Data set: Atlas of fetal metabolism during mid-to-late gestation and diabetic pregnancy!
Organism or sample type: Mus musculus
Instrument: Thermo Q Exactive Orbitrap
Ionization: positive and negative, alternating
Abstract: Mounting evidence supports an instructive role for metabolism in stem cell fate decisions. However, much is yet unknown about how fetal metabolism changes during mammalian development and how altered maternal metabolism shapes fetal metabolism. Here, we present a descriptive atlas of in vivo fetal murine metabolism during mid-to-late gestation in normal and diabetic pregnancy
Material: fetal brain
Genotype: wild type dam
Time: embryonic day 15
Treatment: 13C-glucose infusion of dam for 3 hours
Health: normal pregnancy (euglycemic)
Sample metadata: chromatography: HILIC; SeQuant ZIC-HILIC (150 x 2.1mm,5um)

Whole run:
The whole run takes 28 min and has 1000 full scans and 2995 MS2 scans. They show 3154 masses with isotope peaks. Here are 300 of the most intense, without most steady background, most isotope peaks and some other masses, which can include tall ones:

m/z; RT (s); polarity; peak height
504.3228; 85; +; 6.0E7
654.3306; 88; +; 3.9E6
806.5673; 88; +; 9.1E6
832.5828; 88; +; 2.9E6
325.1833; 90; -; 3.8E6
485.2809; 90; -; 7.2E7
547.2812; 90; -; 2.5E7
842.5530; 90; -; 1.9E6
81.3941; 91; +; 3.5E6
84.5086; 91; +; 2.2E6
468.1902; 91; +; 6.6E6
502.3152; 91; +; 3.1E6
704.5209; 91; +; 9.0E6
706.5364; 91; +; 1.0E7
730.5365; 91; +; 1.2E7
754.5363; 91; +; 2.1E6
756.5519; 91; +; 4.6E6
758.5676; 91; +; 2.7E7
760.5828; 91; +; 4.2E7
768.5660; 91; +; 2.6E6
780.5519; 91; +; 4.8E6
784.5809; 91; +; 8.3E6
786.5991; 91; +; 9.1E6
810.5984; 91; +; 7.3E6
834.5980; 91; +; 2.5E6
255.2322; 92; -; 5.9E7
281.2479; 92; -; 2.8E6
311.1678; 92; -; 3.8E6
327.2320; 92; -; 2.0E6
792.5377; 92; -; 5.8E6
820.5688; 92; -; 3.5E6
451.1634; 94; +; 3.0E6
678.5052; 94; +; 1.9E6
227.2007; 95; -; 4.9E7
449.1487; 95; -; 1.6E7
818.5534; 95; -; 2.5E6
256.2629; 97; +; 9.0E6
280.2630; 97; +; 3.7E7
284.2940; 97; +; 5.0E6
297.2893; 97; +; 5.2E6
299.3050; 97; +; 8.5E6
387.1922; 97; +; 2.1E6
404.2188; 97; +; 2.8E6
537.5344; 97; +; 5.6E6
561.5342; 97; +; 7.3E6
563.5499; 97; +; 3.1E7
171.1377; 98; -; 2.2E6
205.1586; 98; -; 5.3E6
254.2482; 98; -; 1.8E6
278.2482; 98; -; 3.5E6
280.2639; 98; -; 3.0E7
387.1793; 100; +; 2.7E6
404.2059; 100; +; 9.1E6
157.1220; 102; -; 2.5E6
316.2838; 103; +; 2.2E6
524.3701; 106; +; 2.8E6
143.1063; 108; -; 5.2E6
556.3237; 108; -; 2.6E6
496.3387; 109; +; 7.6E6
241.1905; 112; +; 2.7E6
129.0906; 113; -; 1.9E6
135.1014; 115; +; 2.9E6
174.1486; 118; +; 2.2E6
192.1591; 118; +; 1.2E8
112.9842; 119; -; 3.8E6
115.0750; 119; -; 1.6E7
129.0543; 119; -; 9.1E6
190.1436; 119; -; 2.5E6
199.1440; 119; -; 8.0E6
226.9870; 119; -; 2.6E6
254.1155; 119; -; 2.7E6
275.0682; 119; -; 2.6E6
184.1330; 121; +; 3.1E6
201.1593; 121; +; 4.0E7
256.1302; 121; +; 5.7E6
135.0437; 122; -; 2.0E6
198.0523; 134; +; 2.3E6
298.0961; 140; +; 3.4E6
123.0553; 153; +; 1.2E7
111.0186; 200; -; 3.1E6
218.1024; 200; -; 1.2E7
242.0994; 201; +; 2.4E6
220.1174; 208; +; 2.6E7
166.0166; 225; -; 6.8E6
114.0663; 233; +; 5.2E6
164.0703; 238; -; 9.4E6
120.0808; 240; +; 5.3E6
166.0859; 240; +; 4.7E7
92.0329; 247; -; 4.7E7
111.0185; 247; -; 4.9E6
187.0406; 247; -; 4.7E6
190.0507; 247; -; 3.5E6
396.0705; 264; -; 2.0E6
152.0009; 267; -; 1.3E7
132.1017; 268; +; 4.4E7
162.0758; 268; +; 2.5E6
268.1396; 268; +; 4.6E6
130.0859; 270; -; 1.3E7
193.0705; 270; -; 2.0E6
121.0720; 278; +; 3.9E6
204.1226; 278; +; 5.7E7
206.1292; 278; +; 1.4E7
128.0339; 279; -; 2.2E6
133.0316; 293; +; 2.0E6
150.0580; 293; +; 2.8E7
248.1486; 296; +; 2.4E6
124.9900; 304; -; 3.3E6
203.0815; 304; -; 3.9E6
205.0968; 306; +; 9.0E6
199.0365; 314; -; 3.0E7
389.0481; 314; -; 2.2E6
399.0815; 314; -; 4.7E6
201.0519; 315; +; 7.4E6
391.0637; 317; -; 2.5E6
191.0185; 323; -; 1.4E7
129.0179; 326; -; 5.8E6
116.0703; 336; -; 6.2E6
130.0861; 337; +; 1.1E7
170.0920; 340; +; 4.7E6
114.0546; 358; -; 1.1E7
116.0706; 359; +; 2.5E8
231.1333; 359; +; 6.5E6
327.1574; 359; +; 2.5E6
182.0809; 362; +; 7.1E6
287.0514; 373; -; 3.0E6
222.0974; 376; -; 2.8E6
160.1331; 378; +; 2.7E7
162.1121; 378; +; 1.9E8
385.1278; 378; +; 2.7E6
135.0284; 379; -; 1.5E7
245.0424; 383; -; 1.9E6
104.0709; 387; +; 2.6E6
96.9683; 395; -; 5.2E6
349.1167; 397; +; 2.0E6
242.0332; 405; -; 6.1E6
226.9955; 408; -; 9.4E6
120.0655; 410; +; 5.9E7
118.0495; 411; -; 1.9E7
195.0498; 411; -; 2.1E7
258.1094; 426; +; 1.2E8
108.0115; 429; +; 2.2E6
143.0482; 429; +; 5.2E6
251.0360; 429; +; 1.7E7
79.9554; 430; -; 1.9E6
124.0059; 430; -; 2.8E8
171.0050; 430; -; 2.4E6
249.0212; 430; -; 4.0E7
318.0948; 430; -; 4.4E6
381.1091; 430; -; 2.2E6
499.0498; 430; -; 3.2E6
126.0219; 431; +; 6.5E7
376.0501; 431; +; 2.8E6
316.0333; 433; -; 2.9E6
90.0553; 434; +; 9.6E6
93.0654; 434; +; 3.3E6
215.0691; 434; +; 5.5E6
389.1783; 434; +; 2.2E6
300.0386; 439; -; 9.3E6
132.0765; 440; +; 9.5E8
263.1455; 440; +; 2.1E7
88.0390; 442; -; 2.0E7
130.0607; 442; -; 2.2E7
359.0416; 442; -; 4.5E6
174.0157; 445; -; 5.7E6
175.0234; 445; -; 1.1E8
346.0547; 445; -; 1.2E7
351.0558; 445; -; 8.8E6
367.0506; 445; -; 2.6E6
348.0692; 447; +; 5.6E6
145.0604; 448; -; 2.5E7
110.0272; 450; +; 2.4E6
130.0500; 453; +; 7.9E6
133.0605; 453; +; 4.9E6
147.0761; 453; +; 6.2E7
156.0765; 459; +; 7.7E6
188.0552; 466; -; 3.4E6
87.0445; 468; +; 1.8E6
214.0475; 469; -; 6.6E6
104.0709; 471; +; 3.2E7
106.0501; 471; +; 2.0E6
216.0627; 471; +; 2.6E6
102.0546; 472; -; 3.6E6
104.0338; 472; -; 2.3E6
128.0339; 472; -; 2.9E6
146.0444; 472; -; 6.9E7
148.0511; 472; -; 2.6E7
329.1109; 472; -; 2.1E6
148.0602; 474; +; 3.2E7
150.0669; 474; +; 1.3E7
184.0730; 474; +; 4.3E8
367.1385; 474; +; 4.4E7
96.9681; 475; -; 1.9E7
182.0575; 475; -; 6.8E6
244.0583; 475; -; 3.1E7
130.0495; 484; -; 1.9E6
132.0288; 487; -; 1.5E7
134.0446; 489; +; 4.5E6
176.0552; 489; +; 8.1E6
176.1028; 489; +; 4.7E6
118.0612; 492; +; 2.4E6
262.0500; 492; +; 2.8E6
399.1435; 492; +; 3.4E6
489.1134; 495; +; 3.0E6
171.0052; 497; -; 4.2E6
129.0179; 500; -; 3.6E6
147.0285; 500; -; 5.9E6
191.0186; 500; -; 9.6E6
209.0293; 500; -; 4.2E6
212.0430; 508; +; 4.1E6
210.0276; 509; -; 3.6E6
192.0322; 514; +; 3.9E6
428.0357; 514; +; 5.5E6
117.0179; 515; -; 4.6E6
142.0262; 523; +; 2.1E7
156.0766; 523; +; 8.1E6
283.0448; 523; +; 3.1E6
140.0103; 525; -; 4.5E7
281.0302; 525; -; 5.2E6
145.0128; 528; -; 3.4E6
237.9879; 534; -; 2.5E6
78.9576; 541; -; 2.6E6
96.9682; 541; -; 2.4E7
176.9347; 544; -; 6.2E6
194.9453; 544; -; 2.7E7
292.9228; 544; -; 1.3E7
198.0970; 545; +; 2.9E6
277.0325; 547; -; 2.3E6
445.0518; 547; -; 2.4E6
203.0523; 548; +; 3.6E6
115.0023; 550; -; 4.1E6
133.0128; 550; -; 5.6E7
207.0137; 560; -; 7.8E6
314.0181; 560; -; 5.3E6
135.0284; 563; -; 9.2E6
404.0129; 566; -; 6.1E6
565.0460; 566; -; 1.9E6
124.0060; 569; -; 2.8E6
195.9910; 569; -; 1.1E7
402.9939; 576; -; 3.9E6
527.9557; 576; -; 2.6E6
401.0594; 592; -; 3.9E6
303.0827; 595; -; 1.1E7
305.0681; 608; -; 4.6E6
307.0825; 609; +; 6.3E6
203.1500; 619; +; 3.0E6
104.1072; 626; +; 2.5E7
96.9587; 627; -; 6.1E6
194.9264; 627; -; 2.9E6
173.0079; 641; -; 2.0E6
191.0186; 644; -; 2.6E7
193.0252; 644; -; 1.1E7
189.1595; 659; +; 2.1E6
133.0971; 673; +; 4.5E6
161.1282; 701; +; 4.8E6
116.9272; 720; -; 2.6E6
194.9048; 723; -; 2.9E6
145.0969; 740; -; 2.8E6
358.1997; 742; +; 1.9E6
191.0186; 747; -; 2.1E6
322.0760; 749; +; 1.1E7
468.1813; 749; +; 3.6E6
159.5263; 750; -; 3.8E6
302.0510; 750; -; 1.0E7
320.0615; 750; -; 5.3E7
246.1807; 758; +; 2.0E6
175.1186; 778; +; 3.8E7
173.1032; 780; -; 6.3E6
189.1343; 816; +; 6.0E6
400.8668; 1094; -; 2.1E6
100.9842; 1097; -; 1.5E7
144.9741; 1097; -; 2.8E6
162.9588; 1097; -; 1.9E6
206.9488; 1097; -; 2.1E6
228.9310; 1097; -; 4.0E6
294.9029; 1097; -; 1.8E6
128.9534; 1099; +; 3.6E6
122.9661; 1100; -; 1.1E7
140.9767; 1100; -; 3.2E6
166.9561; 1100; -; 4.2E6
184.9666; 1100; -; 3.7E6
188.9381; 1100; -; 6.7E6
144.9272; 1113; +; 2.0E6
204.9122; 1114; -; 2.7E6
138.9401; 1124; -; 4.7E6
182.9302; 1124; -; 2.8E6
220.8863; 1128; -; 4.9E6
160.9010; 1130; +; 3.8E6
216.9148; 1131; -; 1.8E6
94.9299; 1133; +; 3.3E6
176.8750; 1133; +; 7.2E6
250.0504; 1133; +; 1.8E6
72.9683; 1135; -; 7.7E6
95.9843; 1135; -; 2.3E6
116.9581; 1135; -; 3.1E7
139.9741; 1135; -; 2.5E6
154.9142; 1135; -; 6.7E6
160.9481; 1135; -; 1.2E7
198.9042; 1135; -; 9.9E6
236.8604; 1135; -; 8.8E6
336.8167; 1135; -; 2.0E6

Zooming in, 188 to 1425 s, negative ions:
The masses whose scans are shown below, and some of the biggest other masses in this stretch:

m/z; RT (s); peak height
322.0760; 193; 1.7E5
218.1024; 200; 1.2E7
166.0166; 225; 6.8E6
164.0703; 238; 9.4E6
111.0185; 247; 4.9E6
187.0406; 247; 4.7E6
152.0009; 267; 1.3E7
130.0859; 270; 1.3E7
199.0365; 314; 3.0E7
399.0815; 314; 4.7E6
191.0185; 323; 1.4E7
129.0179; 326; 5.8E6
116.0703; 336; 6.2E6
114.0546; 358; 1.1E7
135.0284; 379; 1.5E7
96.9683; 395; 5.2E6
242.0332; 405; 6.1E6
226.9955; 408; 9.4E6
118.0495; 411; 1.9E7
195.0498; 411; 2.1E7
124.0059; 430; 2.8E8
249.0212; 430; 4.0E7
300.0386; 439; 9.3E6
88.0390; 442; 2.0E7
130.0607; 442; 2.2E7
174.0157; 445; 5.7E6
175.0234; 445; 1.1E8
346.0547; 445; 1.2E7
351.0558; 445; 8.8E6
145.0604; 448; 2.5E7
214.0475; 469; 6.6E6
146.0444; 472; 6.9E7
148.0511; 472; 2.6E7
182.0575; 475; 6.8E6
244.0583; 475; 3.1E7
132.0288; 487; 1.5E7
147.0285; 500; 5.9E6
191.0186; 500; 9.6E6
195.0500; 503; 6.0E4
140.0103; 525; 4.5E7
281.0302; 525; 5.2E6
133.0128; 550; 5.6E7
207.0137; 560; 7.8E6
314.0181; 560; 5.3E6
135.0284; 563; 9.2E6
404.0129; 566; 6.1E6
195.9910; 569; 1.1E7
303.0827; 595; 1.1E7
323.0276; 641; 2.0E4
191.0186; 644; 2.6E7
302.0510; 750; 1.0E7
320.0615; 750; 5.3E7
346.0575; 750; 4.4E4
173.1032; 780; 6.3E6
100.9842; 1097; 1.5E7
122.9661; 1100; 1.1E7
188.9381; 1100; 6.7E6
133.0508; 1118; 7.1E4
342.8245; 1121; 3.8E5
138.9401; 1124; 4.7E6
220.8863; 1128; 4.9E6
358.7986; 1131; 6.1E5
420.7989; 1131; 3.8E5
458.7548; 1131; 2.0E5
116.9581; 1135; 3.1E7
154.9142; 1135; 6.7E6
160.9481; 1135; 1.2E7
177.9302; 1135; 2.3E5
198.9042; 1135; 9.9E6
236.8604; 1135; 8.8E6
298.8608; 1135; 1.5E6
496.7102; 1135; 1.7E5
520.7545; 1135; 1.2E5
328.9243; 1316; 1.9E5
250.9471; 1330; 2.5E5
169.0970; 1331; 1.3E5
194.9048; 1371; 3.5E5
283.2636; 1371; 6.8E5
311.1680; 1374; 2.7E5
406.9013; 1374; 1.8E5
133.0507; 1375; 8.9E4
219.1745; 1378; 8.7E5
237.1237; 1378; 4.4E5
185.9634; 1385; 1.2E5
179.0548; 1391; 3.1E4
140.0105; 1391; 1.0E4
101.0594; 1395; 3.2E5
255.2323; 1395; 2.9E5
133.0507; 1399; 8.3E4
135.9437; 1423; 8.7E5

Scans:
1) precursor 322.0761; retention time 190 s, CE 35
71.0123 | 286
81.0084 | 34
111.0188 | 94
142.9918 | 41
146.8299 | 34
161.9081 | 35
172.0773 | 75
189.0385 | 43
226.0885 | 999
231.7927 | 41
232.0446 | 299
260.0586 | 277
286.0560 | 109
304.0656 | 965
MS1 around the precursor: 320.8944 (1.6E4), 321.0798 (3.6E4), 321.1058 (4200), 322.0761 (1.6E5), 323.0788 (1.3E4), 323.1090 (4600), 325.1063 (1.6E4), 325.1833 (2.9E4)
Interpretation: Mass differences fit H2O to 304.0656, 2 H2O to 286.0560. No formula scored well. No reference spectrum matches.

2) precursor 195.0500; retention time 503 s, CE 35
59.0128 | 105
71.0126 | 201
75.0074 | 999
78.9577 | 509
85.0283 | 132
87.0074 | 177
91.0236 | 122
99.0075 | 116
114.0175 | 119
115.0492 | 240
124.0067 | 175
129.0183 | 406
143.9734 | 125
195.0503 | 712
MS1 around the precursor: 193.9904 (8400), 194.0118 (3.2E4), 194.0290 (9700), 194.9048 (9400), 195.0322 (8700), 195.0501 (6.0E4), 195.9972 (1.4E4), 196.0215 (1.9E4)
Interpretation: Composition C6H11O7-; not identified further. This scan alone may not settle the call.

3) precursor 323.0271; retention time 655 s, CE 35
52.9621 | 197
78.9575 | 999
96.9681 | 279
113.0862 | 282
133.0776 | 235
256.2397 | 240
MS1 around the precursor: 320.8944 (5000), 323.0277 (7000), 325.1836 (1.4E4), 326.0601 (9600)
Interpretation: Ion formula probably C9H12N2O9P-. Much of the strong signal is not assigned to this ion.

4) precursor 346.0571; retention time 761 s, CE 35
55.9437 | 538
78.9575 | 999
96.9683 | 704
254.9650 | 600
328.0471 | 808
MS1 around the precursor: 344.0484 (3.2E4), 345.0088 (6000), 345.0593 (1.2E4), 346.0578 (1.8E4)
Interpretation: Likely inorganic or metal-containing ion. (p = 0.65)

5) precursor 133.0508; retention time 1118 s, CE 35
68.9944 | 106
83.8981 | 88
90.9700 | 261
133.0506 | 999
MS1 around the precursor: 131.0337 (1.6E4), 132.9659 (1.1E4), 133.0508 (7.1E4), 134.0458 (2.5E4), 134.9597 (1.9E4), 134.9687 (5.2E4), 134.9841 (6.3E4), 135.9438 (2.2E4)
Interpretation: Ion formula probably C5H9O4-.

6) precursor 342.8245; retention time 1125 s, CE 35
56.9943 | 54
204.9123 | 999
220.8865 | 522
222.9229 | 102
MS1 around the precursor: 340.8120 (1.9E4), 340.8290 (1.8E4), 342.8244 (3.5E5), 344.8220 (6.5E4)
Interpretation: Likely inorganic or metal-containing ion. (p = 0.80)

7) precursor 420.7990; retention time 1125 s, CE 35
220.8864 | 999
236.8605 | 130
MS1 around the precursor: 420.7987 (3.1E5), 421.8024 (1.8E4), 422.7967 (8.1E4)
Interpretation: Likely inorganic or metal-containing ion. (p = 0.80)

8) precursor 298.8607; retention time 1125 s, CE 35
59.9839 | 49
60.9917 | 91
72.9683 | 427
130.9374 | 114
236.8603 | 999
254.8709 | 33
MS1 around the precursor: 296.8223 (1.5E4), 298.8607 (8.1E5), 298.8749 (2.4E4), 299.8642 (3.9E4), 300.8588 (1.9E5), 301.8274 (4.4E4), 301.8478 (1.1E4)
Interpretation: Likely inorganic or metal-containing ion. (p = 0.80)

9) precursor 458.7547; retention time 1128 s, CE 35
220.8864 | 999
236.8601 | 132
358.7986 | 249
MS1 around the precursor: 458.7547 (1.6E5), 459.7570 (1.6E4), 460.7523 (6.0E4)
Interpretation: Likely inorganic or metal-containing ion. (p = 0.80)

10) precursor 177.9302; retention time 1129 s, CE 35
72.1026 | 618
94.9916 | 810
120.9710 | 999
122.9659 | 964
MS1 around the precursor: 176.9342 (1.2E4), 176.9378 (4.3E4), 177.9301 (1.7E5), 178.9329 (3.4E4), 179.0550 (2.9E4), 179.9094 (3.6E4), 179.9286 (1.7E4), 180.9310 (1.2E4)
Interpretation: Likely inorganic or metal-containing ion. This scan alone may not settle the call. (p = 0.78)

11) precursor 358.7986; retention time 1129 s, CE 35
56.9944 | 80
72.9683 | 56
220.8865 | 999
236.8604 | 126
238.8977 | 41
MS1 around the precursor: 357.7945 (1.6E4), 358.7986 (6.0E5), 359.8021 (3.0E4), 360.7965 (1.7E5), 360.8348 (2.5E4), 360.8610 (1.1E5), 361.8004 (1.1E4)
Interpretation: Likely inorganic or metal-containing ion. (p = 0.80)

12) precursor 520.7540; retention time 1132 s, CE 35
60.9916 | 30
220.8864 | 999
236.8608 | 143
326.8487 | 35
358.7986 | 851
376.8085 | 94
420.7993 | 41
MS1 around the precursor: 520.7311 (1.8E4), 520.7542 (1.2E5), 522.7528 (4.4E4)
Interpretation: Likely inorganic or metal-containing ion. (p = 0.80)

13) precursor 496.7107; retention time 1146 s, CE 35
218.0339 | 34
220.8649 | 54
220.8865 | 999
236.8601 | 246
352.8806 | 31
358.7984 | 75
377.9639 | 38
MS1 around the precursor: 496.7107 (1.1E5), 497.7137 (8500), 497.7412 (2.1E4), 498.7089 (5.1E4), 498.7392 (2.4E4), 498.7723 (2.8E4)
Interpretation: Likely inorganic or metal-containing ion. (p = 0.80)

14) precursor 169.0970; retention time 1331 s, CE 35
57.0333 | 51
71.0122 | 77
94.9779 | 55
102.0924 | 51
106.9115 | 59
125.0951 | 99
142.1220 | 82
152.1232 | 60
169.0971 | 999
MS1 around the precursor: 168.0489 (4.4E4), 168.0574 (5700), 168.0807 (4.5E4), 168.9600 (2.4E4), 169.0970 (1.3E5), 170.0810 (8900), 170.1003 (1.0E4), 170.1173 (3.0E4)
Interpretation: Ion formula probably C8H13N2O2-. This spectrum alone may not be enough to confirm it.

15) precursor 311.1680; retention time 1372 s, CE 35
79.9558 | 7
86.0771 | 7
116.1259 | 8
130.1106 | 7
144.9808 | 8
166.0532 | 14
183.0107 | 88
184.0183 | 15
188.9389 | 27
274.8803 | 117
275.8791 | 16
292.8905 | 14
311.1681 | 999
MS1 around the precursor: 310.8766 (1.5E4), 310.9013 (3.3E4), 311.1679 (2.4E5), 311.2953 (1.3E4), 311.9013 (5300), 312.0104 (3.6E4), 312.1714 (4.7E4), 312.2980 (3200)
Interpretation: Likely formula C17H28O3S ([M-H]-, ion C17H27O3S-).

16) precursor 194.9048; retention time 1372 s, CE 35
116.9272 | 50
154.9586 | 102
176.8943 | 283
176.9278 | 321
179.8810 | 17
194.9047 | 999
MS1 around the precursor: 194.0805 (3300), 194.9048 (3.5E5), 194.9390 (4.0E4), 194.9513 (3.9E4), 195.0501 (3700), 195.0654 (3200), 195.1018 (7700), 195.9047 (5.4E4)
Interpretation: Likely inorganic or metal-containing ion. This scan alone may not settle the call. (p = 0.78)

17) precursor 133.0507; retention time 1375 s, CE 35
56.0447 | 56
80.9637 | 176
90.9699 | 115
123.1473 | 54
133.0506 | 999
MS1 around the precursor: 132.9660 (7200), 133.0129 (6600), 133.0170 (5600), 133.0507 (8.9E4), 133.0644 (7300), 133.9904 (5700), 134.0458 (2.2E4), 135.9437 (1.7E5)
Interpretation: Ion formula probably C5H9O4-.

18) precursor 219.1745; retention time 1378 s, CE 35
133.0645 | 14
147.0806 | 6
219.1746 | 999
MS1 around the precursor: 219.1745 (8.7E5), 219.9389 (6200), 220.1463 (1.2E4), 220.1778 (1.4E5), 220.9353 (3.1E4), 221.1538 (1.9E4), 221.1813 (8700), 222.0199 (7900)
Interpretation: Ion formula probably C15H23O-.

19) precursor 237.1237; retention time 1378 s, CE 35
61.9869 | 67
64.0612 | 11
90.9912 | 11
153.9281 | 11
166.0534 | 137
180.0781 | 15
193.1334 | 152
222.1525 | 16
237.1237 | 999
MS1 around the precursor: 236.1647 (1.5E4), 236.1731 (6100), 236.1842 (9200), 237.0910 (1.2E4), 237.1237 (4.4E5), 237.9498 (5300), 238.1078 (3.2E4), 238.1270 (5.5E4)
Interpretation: Ion formula probably C12H17N2O3-. This scan alone may not settle the call.

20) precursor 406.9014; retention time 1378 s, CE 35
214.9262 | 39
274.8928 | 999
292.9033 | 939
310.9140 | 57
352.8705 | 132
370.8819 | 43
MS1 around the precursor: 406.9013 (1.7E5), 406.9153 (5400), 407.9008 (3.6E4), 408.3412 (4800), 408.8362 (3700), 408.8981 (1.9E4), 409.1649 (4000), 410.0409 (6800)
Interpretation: Likely inorganic or metal-containing ion. (p = 0.80)

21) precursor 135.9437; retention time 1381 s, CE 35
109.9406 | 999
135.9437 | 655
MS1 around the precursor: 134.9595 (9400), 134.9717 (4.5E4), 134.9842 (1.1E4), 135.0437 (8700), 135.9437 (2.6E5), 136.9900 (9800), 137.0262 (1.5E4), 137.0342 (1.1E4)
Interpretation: Likely inorganic or metal-containing ion. This scan alone may not settle the call. (p = 0.78)

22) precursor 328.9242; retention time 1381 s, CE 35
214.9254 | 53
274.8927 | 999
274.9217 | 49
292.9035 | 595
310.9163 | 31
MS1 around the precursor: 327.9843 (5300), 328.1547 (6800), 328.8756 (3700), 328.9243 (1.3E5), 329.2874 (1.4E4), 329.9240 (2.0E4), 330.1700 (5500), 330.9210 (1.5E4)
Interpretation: Likely inorganic or metal-containing ion. (p = 0.80)

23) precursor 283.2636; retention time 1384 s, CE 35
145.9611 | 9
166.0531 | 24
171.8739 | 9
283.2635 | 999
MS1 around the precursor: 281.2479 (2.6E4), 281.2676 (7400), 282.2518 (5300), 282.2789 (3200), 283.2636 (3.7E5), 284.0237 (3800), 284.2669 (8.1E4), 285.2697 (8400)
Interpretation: Composition C18H35O2-; not identified further.

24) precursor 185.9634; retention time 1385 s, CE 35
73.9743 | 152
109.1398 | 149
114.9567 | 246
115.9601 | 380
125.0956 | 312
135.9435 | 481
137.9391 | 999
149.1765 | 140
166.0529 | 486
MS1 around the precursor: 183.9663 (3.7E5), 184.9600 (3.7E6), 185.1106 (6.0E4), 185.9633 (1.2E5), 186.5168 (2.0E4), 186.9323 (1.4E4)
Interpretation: Likely inorganic or metal-containing ion. (p = 0.80)

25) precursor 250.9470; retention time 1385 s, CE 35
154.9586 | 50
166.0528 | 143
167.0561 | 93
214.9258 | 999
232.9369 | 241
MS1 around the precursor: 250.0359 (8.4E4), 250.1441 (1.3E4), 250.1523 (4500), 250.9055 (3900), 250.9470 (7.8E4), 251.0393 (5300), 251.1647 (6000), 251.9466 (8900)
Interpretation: Likely inorganic or metal-containing ion. (p = 0.80)

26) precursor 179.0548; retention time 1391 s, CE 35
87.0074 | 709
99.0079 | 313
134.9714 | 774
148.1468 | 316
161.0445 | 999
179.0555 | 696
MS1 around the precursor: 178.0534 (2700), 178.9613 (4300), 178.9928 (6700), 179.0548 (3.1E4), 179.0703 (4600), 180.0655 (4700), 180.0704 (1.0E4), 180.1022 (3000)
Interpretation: Ion formula probably C6H11O6-.

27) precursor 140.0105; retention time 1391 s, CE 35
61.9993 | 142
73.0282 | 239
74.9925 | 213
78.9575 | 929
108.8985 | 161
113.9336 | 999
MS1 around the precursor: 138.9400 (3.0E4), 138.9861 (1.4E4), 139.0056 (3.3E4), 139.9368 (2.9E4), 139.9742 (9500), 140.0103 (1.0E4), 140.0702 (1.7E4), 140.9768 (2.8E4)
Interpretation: Likely inorganic or metal-containing ion. (p = 0.80) The spectrum may be mixed.

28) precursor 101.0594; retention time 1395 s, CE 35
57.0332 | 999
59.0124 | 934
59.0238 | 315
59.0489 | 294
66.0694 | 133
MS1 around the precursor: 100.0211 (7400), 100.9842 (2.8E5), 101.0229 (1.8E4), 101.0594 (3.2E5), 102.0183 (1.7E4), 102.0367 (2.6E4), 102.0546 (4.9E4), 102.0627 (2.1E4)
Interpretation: Mass differences fit C2H2O to 59.0489, C3H6 to 59.0124. No formula scored well. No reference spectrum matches.

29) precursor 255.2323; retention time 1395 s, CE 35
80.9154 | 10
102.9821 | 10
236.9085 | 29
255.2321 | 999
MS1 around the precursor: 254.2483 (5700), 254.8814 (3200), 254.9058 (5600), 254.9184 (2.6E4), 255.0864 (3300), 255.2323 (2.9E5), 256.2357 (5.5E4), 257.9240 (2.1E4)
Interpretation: Ion formula probably C16H31O2-.

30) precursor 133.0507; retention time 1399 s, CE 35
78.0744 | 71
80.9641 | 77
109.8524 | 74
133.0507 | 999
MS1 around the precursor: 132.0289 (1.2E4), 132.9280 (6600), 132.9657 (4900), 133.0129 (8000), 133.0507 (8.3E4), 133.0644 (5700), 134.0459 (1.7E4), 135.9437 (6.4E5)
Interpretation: Ion formula probably C5H9O4-.

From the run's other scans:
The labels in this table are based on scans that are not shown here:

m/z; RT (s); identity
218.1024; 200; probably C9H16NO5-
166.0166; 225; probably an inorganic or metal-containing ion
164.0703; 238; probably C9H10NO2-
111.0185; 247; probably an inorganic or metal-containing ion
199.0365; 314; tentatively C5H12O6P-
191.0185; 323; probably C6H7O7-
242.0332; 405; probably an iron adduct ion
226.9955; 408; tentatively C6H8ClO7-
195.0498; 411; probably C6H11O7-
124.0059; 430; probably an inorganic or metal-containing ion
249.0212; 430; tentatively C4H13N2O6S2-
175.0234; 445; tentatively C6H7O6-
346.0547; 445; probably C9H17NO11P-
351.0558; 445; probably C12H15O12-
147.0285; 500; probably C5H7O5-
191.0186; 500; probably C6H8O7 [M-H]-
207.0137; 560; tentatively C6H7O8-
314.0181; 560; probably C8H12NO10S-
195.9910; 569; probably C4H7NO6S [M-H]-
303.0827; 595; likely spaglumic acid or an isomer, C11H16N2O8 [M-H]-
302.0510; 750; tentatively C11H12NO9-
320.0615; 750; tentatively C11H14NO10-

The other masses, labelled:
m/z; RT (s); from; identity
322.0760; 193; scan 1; unknown
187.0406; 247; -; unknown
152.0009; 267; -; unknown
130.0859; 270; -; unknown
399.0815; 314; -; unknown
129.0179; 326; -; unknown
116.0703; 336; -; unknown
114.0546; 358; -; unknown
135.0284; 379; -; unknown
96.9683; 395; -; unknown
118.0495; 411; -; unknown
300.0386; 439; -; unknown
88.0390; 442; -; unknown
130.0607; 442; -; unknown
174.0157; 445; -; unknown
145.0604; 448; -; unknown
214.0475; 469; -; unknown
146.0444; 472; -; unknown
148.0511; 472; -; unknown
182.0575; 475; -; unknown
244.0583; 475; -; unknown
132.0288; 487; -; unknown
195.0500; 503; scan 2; probably C6H11O7-
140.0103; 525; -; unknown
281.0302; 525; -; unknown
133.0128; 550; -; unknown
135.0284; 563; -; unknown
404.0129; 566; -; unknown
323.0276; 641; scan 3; tentatively C9H12N2O9P- (the spectrum may be mixed)
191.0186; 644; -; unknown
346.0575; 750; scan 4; probably an inorganic or metal-containing ion
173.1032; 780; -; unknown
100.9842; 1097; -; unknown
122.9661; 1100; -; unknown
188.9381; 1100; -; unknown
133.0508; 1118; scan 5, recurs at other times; tentatively C5H9O4- (perhaps background, or a peak's tail)
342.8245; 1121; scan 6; probably an inorganic or metal-containing ion
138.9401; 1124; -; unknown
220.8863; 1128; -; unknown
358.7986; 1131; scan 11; probably an inorganic or metal-containing ion
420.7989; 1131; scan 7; probably an inorganic or metal-containing ion
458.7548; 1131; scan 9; probably an inorganic or metal-containing ion
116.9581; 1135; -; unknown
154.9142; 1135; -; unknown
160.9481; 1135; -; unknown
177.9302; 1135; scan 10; probably an inorganic or metal-containing ion
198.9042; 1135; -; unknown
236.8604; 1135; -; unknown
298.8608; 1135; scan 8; probably an inorganic or metal-containing ion
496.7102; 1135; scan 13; probably an inorganic or metal-containing ion
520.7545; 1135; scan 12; probably an inorganic or metal-containing ion
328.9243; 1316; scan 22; probably an inorganic or metal-containing ion
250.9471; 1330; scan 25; probably an inorganic or metal-containing ion
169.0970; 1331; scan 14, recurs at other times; tentatively C8H13N2O2- (perhaps background, or a peak's tail)
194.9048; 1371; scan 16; probably an inorganic or metal-containing ion
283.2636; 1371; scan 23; probably C18H35O2-
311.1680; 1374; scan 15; probably C17H28O3S [M-H]-
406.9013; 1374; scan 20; probably an inorganic or metal-containing ion
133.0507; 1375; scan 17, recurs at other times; tentatively C5H9O4- (perhaps background, or a peak's tail)
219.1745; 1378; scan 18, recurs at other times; tentatively C15H23O- (perhaps background, or a peak's tail)
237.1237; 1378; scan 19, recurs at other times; tentatively C12H17N2O3- (perhaps background, or a peak's tail)
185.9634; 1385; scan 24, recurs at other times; probably an inorganic or metal-containing ion (perhaps background, or a peak's tail)
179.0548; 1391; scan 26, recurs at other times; tentatively C6H11O6- (perhaps background, or a peak's tail)
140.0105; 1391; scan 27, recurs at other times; probably an inorganic or metal-containing ion (perhaps background, or a peak's tail)
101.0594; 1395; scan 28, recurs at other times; unknown (perhaps background, or a peak's tail)
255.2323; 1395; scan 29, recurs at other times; tentatively C16H31O2- (perhaps background, or a peak's tail)
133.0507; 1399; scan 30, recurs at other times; tentatively C5H9O4- (perhaps background, or a peak's tail)
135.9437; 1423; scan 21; probably an inorganic or metal-containing ion